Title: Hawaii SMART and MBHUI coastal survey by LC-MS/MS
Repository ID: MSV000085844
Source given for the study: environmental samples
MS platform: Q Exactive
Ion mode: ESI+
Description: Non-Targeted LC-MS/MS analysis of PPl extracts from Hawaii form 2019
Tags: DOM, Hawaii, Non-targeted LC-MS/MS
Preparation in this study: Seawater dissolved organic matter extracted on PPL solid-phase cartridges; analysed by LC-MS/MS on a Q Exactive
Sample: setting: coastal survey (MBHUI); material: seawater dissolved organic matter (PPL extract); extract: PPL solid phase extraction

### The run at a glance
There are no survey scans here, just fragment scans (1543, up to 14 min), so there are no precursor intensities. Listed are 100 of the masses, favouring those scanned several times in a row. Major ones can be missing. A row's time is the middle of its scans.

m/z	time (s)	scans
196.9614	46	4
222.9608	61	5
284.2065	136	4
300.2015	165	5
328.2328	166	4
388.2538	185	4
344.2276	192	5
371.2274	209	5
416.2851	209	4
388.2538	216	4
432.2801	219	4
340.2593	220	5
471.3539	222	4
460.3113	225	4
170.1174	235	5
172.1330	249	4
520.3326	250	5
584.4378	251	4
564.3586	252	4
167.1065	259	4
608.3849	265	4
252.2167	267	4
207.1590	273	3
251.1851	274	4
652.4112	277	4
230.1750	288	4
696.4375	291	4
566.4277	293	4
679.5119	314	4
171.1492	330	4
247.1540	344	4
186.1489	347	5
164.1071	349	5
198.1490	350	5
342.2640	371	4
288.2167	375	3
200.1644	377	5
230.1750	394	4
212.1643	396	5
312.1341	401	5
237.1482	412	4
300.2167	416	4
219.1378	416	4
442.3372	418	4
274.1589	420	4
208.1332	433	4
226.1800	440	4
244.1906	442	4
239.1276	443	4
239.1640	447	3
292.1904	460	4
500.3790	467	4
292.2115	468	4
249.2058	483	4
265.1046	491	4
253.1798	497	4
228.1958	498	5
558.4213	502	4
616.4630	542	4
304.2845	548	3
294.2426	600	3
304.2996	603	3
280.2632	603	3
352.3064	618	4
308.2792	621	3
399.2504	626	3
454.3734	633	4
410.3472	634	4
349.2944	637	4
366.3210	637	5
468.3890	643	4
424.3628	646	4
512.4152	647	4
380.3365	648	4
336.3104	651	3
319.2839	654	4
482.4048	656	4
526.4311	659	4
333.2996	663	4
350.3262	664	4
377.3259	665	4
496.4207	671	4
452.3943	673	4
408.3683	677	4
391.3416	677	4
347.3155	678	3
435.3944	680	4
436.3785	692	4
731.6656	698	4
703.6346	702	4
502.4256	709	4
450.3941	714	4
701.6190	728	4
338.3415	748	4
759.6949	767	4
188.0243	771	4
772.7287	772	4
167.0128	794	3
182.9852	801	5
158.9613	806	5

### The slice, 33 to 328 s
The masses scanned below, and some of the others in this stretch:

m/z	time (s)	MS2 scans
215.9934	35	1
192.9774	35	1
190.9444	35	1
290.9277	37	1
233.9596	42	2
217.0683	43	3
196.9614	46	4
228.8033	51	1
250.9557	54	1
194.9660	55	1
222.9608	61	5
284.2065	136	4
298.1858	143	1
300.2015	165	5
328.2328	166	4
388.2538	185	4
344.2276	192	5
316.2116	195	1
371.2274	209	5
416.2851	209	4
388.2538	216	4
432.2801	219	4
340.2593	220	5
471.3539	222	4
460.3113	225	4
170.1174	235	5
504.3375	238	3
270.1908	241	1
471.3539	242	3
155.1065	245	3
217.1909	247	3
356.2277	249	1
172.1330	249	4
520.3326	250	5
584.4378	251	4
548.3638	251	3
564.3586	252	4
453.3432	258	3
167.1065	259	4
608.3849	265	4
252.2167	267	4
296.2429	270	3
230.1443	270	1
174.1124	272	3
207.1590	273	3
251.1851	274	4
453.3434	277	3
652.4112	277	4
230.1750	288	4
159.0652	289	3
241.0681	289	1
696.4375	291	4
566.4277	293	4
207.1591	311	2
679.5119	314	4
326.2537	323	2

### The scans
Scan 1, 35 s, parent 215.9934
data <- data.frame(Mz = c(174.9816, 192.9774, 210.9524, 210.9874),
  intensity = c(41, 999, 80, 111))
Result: Reads as inorganic or metal-containing ion. (p = 0.80)

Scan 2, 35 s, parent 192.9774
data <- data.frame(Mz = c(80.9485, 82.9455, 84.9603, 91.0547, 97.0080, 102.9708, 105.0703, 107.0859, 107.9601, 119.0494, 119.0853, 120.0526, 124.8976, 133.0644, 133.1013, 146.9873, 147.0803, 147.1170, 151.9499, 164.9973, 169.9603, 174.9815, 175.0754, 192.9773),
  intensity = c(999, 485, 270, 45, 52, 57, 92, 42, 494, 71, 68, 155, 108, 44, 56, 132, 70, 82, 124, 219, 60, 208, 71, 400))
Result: No confident match or formula.

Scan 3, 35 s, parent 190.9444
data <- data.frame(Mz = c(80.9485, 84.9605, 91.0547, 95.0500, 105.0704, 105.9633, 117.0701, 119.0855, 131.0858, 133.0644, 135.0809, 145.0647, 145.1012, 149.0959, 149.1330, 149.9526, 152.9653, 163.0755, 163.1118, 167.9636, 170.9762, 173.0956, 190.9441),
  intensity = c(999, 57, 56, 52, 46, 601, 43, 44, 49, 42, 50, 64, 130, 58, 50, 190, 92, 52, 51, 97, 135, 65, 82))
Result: Reads as inorganic or metal-containing ion. (p = 0.80)

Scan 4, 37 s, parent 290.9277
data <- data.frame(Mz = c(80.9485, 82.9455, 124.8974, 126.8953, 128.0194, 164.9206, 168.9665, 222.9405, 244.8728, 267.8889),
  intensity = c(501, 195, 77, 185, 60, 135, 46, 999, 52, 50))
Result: Reads as inorganic or metal-containing ion. (p = 0.80)

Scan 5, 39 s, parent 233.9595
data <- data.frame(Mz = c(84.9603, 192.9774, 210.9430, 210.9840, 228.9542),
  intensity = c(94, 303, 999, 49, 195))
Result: Reads as inorganic or metal-containing ion. (p = 0.80)

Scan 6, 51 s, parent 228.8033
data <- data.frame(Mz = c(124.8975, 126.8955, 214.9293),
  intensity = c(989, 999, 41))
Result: Reads as inorganic or metal-containing ion. (p = 0.80)

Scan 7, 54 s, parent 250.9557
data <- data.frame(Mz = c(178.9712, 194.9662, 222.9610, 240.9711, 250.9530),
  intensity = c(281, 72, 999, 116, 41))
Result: Reads as inorganic or metal-containing ion. (p = 0.80)

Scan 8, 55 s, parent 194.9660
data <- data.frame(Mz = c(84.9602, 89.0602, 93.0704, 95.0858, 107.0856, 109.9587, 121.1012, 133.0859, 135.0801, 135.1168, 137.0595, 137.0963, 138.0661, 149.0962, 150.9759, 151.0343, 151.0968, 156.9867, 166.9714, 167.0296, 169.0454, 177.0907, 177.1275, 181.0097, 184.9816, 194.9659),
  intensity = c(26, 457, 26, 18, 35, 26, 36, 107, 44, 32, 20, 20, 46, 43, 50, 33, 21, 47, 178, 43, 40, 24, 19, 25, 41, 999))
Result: Precursor loses CO to 166.9714, CO2 to 150.9759.

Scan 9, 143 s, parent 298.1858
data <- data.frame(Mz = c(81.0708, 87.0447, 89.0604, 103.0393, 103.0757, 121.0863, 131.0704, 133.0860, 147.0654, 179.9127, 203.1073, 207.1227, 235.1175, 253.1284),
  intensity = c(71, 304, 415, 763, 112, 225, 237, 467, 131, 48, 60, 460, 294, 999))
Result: Ion C12H28NO7+, likely [M+NH4]+ of C12H24O7; structure open. (p = 0.97). Likely class: Carboxylic acids and derivatives.
Peaks: m/z 81.0708 C6H9+; m/z 87.0447 C4H7O2+; m/z 89.0604 C4H9O2+; m/z 103.0393 C4H7O3+; m/z 103.0757 C5H11O2+; m/z 121.0863 C5H13O3+; m/z 131.0704 C6H11O3+; m/z 133.0860 C6H13O3+; m/z 147.0654 C6H11O4+; m/z 207.1227 C9H19O5+ loss of C3H9NO2; m/z 235.1175 C10H19O6+; m/z 253.1284 C10H21O7+ loss of C2H7N
Chance of each structure for C12H24O7 [M+NH4]+: CCOC(=O)COCCOCCOCCOCCO: 0.48; something else: 0.52

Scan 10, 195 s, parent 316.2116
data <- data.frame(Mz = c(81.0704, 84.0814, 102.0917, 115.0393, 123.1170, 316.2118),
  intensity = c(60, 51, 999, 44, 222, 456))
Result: Ion C16H30NO5+, likely [M+H]+ of C16H29NO5; structure open. (p = 0.91). Likely class: Fatty Acyls.
Peaks: m/z 81.0704 C6H9+; m/z 84.0814 C5H10N+; m/z 102.0917 C5H12NO+; m/z 115.0393 C5H7O3+; m/z 123.1170 C9H15+; m/z 316.2118 C16H30NO5+ (precursor)
Chance of each structure for C16H29NO5 [M+H]+: COC(=O)CCC(=O)OCCN1C(C)(C)CC(O)CC1(C)C: 0.11; CC1(C)CC(OC(=O)CCCC(=O)O)CC(C)(C)N1CCO (in silico): 0.03; COC(=O)CCC(=O)OC1CC(C)(C)N(CCO)C(C)(C)C1 (in silico): 0.03; something else: 0.83

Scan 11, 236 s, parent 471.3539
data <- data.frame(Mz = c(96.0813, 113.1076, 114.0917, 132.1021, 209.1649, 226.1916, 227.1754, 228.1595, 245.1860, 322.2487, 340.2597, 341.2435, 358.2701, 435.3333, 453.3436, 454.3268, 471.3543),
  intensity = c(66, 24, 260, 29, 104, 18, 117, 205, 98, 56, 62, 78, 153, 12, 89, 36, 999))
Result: Ion formula C24H47N4O5+; adduct and structure open. (p = 1.00). Likely class: Fatty Acyls.
Peaks: m/z 96.0813 C6H10N+; m/z 113.1076 C6H13N2+; m/z 114.0917 C6H12NO+; m/z 132.1021 C6H14NO2+; m/z 209.1649 C12H21N2O+; m/z 226.1916 C12H24N3O+; m/z 227.1754 C12H23N2O2+; m/z 228.1595 C12H22NO3+; m/z 245.1860 C12H25N2O3+; m/z 340.2597 C18H34N3O3+; m/z 358.2701 C18H36N3O4+; m/z 435.3333 C24H43N4O3+ loss of 2 H2O; m/z 471.3543 C24H47N4O5+ (precursor)

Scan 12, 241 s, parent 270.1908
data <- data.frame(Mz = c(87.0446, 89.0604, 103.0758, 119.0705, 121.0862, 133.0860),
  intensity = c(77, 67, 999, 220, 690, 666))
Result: Likely 2,5,8,11,14-Pentaoxahexadecan-16-ol, COCCOCCOCCOCCOCCO (C11H24O6, [M+NH4]+). (p = 0.76).
Peaks: m/z 87.0446 C4H7O2+; m/z 89.0604 C4H9O2+; m/z 103.0758 C5H11O2+ from *CCOCCOC; m/z 119.0705 C5H11O3+; m/z 121.0862 C5H13O3+; m/z 133.0860 C6H13O3+
Chance of each structure for C11H24O6 [M+NH4]+: 2,5,8,11,14-Pentaoxahexadecan-16-ol, COCCOCCOCCOCCOCCO: 0.76; something else: 0.24

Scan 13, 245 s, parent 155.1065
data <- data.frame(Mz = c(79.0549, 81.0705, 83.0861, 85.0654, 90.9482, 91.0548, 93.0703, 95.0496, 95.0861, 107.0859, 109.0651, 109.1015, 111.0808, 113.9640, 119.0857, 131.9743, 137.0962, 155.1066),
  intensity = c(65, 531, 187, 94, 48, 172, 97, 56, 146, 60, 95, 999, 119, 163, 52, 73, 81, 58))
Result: Ion formula C9H15O2+; adduct and structure open. Possibly formed in the source. (p = 1.00).
Peaks: m/z 79.0549 C6H7+ loss of C3H8O2; m/z 81.0705 C6H9+ loss of C3H6O2; m/z 83.0861 C6H11+ loss of C3H4O2; m/z 85.0654 C5H9O+ loss of C4H6O; m/z 91.0548 C7H7+; m/z 93.0703 C7H9+ loss of C2H6O2; m/z 95.0496 C6H7O+ loss of C3H8O; m/z 95.0861 C7H11+ loss of C2H4O2; m/z 107.0859 C8H11+ loss of CH4O2; m/z 109.0651 C7H9O+ loss of C2H6O; m/z 109.1015 C8H13+ loss of CH2O2; m/z 111.0808 C7H11O+ loss of C2H4O; m/z 119.0857 C9H11+ loss of 2 H2O; m/z 137.0962 C9H13O+ loss of H2O; m/z 155.1066 C9H15O2+ (precursor)

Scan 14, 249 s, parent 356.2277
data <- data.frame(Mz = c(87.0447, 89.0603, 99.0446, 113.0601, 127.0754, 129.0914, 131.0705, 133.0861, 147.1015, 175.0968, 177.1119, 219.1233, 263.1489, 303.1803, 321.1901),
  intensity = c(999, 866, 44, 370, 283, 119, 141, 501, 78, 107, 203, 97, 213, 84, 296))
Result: Ion C15H34NO8+, likely [M+NH4]+ of C15H30O8; structure open. (p = 0.92).
Peaks: m/z 87.0447 C4H7O2+; m/z 89.0603 C4H9O2+; m/z 99.0446 C5H7O2+; m/z 113.0601 C6H9O2+; m/z 127.0754 C7H11O2+; m/z 129.0914 C7H13O2+; m/z 131.0705 C6H11O3+; m/z 133.0861 C6H13O3+; m/z 147.1015 C7H15O3+; m/z 175.0968 C8H15O4+; m/z 177.1119 C8H17O4+; m/z 263.1489 C12H23O6+; m/z 303.1803 C15H27O6+ loss of 2 H2O + NH3

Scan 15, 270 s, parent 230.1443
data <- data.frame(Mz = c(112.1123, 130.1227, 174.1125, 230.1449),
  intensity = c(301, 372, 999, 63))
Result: Not annotated.

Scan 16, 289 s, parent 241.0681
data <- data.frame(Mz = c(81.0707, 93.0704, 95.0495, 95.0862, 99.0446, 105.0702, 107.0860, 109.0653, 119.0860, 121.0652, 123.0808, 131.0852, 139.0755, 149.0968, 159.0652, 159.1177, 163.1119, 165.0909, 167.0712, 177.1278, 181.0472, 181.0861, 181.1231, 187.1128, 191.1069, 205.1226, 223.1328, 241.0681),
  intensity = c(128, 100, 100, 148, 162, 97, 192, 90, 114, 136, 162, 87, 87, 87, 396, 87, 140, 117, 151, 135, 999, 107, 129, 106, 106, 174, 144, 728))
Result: Ion C9H14NaO6+, likely [M+Na]+ of C9H14O6; structure open. (p = 0.99).
Peaks: m/z 81.0707 C6H9+; m/z 93.0704 C7H9+; m/z 95.0495 C6H7O+; m/z 95.0862 C7H11+; m/z 99.0446 C5H7O2+; m/z 105.0702 C8H9+; m/z 109.0653 C7H9O+; m/z 121.0652 C8H9O+; m/z 123.0808 C8H11O+; m/z 139.0755 C8H11O2+; m/z 159.0652 C7H11O4+ loss of C2H3NaO2; m/z 167.0712 C9H11O3+; m/z 181.0472 C7H10NaO4+ loss of C2H4O2; m/z 241.0681 C9H14NaO6+ (precursor)
Chance of each structure for C9H14O6 [M+Na]+: triacetin, CC(=O)OCC(COC(C)=O)OC(C)=O: 0.16; something else: 0.84

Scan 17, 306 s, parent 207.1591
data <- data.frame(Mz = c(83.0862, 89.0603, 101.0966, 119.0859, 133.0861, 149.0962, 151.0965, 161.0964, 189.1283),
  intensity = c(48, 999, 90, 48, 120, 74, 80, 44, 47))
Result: [M+H]+ of C10H22O4; best candidate, uncertain: Triethylene glycol monobutyl ether, CCCCOCCOCCOCCO. (p = 0.63). Likely class: Organooxygen compounds.
Peaks: m/z 83.0862 C6H11+; m/z 89.0603 C4H9O2+; m/z 101.0966 C6H13O+; m/z 119.0859 C9H11+; m/z 133.0861 C6H13O3+ loss of C4H10O; m/z 151.0965 C6H15O4+ loss of C4H8
Chance of each structure for C10H22O4 [M+H]+: Triethylene glycol monobutyl ether, CCCCOCCOCCOCCO: 0.63; something else: 0.37

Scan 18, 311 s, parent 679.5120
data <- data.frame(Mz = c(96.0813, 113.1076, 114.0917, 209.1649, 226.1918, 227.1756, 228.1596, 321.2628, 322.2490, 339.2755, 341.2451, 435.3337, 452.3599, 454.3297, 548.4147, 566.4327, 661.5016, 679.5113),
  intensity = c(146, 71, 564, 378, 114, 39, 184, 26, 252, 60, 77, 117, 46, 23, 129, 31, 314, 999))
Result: Ion formula C36H67N6O6+; adduct and structure open. (p = 0.90). Likely class: Lactams.
Peaks: m/z 96.0813 C6H10N+; m/z 113.1076 C6H13N2+; m/z 114.0917 C6H12NO+; m/z 209.1649 C12H21N2O+; m/z 226.1918 C12H24N3O+; m/z 227.1756 C12H23N2O2+; m/z 228.1596 C12H22NO3+; m/z 322.2490 C18H32N3O2+; m/z 339.2755 C18H35N4O2+; m/z 435.3337 C24H43N4O3+; m/z 452.3599 C24H46N5O3+; m/z 454.3297 C24H44N3O5+; m/z 566.4327 C35H56N3O3+; m/z 661.5016 C36H65N6O5+ loss of H2O; m/z 679.5113 C36H67N6O6+ (precursor)

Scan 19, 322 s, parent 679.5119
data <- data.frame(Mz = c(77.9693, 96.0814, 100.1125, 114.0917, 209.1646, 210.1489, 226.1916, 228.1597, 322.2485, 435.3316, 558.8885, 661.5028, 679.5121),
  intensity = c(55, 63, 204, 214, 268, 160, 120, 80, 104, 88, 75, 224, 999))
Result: Best ion formula, uncertain: C36H67N6O6+. (p = 0.64).
Peaks: m/z 96.0814 C6H10N+; m/z 100.1125 C6H14N+; m/z 114.0917 C6H12NO+; m/z 210.1489 C12H20NO2+; m/z 226.1916 C12H24N3O+; m/z 228.1597 C12H22NO3+; m/z 322.2485 C16H30N6O+•; m/z 661.5028 C36H65N6O5+ loss of H2O; m/z 679.5121 C36H67N6O6+ (precursor)

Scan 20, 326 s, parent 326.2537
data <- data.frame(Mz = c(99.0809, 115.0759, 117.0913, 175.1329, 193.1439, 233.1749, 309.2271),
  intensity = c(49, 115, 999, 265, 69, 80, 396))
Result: Tentatively PPG (5), CC(O)COC(C)COC(C)COC(C)COC(C)CO or a related isomer (C15H32O6, [M+NH4]+). (p = 0.56). Likely class: Organooxygen compounds.
Peaks: m/z 99.0809 C6H11O+; m/z 115.0759 C6H11O2+; m/z 117.0913 C6H13O2+; m/z 175.1329 C9H19O3+; m/z 193.1439 C9H21O4+; m/z 233.1749 C12H25O4+
Chance of each structure for C15H32O6 [M+NH4]+: PPG (5), CC(O)COC(C)COC(C)COC(C)COC(C)CO: 0.33; OCCCOCCCOCCCOCCCOCCCO: 0.22; CC(O)COCC(C)OCC(C)OCC(C)OCC(C)O (in silico): 0.06; CC(O)COC(C)COCC(C)OCC(C)OCC(C)O: 0.04; CC(O)COCC(C)OC(C)COCC(C)OC(C)CO: 0.03; something else: 0.32

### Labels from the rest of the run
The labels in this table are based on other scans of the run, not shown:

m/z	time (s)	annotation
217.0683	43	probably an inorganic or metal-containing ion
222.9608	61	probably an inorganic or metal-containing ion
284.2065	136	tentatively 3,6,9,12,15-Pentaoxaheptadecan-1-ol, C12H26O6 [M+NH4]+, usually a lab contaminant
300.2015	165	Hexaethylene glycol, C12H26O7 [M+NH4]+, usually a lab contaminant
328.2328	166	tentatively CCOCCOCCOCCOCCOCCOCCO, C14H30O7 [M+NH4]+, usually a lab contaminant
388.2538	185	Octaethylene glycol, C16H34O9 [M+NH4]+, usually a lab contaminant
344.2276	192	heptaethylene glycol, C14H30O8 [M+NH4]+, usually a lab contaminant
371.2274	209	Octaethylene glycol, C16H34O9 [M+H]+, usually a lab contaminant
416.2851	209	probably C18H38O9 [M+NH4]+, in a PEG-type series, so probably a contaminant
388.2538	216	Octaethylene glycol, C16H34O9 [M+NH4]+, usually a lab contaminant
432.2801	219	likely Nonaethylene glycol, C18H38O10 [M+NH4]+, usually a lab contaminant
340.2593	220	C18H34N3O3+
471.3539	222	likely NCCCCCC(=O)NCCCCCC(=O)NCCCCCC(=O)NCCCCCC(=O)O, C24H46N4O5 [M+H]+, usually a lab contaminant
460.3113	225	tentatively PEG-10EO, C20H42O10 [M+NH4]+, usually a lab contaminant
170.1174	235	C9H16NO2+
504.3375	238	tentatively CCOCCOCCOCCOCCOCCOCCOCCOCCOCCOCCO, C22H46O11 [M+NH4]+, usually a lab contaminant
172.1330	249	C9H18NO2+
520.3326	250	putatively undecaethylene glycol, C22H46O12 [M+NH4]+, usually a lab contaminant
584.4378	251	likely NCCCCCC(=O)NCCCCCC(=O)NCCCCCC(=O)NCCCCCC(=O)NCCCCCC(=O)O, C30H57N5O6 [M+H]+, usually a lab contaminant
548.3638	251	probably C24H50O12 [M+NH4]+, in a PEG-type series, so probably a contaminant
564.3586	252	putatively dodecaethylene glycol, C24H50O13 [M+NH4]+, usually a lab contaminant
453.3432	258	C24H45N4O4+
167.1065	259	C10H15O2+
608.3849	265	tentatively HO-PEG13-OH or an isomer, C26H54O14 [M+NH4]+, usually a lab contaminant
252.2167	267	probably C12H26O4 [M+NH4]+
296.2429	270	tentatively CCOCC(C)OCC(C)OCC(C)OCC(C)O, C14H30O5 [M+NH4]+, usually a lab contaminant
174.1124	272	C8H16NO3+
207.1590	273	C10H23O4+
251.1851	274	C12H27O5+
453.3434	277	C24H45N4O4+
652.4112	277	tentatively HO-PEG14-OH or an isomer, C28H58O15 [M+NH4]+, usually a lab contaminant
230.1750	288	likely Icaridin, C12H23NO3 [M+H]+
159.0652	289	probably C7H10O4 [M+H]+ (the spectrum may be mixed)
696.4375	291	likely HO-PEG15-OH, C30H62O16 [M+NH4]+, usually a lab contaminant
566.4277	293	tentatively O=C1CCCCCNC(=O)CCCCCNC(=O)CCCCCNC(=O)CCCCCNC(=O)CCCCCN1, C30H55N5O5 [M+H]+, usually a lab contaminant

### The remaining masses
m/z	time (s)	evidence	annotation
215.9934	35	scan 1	probably an inorganic or metal-containing ion
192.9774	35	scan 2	unknown
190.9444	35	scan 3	probably an inorganic or metal-containing ion
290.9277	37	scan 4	probably an inorganic or metal-containing ion
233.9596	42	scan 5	probably an inorganic or metal-containing ion
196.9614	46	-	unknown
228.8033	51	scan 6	probably an inorganic or metal-containing ion
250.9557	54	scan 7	probably an inorganic or metal-containing ion
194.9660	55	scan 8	unknown
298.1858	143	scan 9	probably C12H24O7 [M+NH4]+
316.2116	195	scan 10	probably C16H29NO5 [M+H]+
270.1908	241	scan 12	likely 2,5,8,11,14-Pentaoxahexadecan-16-ol, C11H24O6 [M+NH4]+, usually a lab contaminant
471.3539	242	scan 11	C24H47N4O5+
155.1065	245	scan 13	C9H15O2+
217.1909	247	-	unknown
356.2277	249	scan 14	probably C15H30O8 [M+NH4]+
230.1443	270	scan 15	unknown
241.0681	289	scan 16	probably C9H14O6 [M+Na]+
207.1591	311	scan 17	tentatively Triethylene glycol monobutyl ether, C10H22O4 [M+H]+, usually a lab contaminant
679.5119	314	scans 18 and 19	C36H67N6O6+
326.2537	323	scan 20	tentatively PPG (5) or an isomer, C15H32O6 [M+NH4]+, usually a lab contaminant